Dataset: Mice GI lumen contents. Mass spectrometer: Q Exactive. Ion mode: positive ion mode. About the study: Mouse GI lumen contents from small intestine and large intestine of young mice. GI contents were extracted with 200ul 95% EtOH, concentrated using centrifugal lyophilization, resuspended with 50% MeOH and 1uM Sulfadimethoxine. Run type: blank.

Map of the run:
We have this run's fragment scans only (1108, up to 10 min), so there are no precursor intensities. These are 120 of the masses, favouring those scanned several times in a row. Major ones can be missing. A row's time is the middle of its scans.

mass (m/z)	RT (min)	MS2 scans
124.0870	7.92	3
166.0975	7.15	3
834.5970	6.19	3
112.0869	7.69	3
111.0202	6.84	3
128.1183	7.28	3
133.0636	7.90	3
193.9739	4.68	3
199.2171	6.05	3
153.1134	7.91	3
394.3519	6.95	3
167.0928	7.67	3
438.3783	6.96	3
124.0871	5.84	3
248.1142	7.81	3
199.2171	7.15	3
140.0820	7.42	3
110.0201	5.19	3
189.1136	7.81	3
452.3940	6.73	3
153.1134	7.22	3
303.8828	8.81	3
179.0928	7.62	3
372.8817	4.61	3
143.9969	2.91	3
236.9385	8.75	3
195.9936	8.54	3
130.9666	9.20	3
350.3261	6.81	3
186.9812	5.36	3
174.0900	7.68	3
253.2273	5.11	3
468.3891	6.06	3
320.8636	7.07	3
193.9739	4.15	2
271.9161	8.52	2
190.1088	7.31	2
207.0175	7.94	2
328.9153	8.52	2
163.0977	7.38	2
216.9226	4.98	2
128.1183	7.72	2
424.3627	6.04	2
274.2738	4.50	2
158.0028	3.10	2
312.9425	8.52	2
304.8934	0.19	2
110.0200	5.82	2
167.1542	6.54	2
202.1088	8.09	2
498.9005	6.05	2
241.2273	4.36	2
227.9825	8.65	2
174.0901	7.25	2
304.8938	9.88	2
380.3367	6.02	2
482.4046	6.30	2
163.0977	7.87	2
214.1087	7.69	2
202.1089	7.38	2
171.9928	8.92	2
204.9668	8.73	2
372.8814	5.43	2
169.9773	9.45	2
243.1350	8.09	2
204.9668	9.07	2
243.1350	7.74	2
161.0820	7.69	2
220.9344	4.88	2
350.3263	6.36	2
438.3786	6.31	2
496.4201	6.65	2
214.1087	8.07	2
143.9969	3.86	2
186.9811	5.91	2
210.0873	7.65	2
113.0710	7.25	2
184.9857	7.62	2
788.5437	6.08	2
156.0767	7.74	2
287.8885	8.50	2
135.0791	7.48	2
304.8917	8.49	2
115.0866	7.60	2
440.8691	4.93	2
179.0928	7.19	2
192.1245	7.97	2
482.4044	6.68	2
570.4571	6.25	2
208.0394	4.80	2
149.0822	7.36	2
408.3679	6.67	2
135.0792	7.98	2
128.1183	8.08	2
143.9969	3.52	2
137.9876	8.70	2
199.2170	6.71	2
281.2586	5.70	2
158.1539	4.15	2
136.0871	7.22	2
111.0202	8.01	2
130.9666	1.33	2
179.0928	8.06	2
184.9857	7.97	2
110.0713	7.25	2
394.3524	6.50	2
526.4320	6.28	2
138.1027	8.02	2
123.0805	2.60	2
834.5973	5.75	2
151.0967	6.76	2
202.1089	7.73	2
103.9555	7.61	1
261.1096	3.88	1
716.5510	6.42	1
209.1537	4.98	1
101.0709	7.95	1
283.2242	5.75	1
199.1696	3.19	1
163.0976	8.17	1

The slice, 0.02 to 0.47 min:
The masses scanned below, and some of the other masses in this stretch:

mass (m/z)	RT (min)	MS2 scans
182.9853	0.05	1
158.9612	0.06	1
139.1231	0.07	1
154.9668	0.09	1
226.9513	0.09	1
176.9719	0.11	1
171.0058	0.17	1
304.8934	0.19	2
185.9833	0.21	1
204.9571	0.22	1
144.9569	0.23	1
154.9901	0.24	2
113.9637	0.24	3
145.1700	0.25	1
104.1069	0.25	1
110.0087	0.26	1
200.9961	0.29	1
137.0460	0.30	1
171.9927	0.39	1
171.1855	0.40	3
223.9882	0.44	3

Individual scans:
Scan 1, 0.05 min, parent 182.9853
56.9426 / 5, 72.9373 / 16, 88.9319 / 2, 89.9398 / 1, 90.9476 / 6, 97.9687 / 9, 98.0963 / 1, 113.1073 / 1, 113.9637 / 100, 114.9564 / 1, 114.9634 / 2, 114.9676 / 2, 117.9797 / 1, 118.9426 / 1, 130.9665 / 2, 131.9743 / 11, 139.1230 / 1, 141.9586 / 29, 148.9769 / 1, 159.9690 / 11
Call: Likely inorganic or metal-containing ion.

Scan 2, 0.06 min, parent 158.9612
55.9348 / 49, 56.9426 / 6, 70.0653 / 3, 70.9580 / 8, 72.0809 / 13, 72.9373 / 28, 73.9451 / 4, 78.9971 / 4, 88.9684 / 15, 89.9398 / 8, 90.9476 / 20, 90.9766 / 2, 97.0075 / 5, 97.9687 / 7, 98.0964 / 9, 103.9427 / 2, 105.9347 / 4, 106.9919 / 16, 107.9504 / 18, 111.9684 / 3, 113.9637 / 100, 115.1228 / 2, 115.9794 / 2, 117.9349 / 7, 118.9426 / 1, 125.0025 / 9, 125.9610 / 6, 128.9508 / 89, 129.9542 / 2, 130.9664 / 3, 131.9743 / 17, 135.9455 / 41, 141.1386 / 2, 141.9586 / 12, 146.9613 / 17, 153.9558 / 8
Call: Likely inorganic or metal-containing ion.

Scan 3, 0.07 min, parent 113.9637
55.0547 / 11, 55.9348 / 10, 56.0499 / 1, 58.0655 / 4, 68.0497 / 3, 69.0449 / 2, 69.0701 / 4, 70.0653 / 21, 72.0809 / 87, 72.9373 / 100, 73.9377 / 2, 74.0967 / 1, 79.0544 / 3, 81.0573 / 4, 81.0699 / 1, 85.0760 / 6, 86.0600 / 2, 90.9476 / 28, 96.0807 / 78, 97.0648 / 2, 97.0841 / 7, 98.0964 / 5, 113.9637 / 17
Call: Likely iron adduct ion: FeC2H4NO+. This scan alone may not settle the call.

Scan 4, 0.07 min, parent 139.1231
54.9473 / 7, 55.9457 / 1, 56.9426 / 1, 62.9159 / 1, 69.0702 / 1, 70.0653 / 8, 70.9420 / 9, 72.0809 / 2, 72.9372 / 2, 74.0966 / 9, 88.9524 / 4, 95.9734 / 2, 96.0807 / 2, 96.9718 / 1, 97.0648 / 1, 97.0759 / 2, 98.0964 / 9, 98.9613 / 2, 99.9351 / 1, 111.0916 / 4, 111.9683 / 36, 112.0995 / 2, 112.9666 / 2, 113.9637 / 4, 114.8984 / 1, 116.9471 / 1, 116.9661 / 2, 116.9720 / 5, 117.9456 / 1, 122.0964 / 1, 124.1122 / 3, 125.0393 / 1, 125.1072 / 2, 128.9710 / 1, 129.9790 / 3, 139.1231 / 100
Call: Tentative composition C8H15N2+. This spectrum alone may not be enough to confirm it.

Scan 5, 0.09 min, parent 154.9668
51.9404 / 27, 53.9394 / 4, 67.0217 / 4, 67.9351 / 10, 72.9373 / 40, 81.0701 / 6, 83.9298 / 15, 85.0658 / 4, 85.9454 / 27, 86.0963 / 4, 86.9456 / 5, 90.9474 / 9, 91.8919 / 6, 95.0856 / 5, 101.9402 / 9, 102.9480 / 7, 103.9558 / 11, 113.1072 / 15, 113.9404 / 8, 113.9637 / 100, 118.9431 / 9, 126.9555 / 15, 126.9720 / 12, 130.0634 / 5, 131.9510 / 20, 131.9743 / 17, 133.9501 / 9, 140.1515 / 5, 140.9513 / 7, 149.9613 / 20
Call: Likely inorganic or metal-containing ion.

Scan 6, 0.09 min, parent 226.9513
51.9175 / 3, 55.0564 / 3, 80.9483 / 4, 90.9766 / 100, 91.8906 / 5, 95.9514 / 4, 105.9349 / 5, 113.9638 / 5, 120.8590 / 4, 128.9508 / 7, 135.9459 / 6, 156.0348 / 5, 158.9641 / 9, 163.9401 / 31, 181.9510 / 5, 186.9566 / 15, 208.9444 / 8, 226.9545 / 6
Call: Likely salt cluster ion.

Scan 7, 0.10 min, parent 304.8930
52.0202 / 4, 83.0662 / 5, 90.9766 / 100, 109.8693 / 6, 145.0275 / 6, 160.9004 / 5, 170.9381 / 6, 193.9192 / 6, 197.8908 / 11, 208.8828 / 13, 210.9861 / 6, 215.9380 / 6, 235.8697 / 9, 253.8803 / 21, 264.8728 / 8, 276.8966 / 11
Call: Likely inorganic or metal-containing ion.

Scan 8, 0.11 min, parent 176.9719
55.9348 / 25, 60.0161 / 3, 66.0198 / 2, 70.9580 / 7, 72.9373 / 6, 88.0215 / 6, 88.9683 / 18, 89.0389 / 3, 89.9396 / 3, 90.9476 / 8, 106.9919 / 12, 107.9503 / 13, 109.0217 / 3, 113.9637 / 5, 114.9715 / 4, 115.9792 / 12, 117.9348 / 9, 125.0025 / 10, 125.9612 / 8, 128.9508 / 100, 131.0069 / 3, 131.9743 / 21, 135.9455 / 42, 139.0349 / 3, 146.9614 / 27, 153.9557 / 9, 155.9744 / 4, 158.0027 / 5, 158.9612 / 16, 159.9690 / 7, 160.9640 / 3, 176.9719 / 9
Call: Likely inorganic or metal-containing ion.

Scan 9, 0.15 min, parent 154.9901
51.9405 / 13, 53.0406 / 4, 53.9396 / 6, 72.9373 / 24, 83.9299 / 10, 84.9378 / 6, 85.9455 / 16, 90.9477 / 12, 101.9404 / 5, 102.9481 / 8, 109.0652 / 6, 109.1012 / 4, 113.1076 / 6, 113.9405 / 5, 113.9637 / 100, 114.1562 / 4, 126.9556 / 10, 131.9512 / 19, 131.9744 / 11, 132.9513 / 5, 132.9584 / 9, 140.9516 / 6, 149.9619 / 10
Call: Likely inorganic or metal-containing ion.

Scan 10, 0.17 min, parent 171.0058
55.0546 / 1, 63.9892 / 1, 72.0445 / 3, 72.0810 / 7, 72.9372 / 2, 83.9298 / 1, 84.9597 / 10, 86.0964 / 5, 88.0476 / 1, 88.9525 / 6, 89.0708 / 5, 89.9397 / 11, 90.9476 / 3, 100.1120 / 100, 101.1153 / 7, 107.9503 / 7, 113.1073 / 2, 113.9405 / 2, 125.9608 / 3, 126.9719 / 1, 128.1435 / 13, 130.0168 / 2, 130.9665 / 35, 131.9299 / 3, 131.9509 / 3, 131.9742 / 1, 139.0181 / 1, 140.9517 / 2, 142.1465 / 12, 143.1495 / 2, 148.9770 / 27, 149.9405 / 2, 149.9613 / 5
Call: Likely inorganic or metal-containing ion.

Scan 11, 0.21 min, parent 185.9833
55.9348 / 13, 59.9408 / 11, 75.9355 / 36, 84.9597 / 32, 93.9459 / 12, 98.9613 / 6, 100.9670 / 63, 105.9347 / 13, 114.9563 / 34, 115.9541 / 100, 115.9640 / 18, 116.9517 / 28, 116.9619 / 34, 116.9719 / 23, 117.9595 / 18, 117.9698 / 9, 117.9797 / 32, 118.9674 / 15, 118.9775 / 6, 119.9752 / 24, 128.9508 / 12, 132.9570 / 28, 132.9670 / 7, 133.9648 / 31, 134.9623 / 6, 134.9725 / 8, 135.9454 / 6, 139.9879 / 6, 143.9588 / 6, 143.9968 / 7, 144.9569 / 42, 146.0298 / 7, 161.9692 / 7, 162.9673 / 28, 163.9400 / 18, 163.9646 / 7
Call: Likely inorganic or metal-containing ion.

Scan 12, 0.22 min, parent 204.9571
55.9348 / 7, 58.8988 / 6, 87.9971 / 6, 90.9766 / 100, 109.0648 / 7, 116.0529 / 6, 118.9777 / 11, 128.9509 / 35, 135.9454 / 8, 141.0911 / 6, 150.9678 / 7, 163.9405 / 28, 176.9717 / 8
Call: Likely inorganic or metal-containing ion.

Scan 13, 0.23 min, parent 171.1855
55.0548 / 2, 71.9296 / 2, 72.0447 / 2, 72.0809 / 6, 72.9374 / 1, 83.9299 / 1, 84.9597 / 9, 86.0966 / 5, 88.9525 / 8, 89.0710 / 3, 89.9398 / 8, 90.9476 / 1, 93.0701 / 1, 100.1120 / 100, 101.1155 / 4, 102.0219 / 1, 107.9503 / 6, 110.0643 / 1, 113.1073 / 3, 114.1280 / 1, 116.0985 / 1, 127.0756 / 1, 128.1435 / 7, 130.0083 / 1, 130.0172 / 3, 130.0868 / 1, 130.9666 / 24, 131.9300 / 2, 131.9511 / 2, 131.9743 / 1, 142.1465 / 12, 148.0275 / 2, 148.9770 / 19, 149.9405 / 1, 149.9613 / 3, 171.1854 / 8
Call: Likely formula C10H22N2 ([M+H]+, ion C10H23N2+).
Chance of each structure for C10H22N2 [M+H]+:
- N,N,N',N'-tetraethylethene-1,2-diamine, CCN(C=CN(CC)CC)CC (17%)
- something else (83%)
Peak formulas, by exact mass:
- 171.1854 precursor
- 128.1435 C8H18N+
- 100.1120 C6H14N+
- 86.0966 C5H12N+
- 72.0809 C4H10N+

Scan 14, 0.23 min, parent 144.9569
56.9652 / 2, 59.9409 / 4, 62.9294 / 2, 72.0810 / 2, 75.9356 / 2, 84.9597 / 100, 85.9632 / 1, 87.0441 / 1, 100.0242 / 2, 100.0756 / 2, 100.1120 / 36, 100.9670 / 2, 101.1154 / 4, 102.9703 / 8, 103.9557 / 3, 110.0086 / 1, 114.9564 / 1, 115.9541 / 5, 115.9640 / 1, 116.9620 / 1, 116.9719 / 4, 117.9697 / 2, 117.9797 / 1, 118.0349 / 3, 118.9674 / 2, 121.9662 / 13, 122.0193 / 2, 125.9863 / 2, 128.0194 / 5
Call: Likely inorganic or metal-containing ion.

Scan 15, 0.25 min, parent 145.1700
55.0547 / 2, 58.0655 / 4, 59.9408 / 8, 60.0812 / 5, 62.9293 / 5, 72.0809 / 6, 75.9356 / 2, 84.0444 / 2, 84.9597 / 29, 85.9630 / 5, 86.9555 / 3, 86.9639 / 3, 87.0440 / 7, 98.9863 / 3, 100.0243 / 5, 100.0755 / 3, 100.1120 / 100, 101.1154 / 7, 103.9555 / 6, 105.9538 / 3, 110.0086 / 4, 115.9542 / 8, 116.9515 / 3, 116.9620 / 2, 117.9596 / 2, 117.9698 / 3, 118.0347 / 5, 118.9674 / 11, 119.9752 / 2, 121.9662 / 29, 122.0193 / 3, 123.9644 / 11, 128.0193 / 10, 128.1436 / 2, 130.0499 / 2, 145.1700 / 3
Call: Likely formula C8H20N2 ([M+H]+, ion C8H21N2+). Likely class: Organonitrogen compounds.
Chance of each structure for C8H20N2 [M+H]+:
- N,N'-diethylbutane-1,4-diamine, CCNCCCCNCC (27%)
- something else (73%)
Peak formulas, by exact mass:
- 145.1700 precursor
- 100.1120 C6H14N+
- 72.0809 C4H10N+
- 60.0812 C3H10N+

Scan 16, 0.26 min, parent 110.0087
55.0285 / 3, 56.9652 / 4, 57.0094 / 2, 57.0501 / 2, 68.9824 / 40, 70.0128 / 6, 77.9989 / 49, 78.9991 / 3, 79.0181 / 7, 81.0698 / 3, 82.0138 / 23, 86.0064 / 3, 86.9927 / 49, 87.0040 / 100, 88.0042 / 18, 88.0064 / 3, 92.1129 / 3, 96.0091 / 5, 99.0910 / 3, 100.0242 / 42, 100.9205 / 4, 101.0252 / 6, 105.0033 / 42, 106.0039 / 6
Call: Likely magnesium adduct ion: MgC3H4NO2+.

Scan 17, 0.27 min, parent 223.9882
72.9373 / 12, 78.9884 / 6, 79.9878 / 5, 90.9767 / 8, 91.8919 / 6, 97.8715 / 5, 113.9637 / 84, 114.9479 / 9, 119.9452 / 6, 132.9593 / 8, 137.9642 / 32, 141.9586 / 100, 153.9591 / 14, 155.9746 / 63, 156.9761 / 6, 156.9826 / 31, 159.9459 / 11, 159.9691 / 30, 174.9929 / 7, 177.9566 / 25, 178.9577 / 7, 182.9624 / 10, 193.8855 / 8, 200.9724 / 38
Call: Likely inorganic or metal-containing ion.

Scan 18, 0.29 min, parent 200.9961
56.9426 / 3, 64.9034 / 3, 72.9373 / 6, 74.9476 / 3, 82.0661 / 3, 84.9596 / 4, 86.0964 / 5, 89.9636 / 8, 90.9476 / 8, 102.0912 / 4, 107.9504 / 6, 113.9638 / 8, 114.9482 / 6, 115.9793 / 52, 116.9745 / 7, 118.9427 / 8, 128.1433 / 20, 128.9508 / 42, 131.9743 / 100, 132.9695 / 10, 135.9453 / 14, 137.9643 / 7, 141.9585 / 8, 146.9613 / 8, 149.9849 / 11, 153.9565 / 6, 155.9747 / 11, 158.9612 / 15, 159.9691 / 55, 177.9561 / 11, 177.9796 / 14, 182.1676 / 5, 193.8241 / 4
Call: Likely inorganic or metal-containing ion.

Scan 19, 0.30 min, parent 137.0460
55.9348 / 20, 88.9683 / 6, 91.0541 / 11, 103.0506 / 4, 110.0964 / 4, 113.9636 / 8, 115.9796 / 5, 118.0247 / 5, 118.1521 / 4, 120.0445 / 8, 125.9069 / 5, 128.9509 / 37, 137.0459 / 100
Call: Ion formula C5H5N4O+; adduct and structure open. This scan alone may not settle the call.

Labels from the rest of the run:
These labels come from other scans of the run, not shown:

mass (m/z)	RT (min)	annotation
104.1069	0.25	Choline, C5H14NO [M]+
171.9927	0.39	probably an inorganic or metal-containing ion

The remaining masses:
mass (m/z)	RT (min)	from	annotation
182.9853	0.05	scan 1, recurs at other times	probably an inorganic or metal-containing ion (perhaps background, or a peak's tail)
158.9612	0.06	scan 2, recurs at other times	probably an inorganic or metal-containing ion (perhaps background, or a peak's tail)
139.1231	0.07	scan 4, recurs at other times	tentatively C8H15N2+ (perhaps background, or a peak's tail)
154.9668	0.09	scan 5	probably an inorganic or metal-containing ion
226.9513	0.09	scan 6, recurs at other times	probably a salt cluster ion (perhaps background, or a peak's tail)
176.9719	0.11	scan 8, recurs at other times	probably an inorganic or metal-containing ion (perhaps background, or a peak's tail)
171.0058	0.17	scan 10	probably an inorganic or metal-containing ion
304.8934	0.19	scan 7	probably an inorganic or metal-containing ion
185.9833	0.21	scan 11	probably an inorganic or metal-containing ion
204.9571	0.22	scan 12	probably an inorganic or metal-containing ion
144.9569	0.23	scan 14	probably an inorganic or metal-containing ion
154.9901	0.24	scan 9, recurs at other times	probably an inorganic or metal-containing ion (perhaps background, or a peak's tail)
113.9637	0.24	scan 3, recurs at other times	probably an iron adduct ion (perhaps background, or a peak's tail)
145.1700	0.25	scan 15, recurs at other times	probably C8H20N2 [M+H]+ (perhaps background, or a peak's tail)
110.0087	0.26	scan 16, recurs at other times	probably a magnesium adduct ion (perhaps background, or a peak's tail)
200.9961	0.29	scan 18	probably an inorganic or metal-containing ion
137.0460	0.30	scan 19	probably C5H5N4O+
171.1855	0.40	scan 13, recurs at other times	probably C10H22N2 [M+H]+ (perhaps background, or a peak's tail)
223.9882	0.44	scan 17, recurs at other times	probably an inorganic or metal-containing ion (perhaps background, or a peak's tail)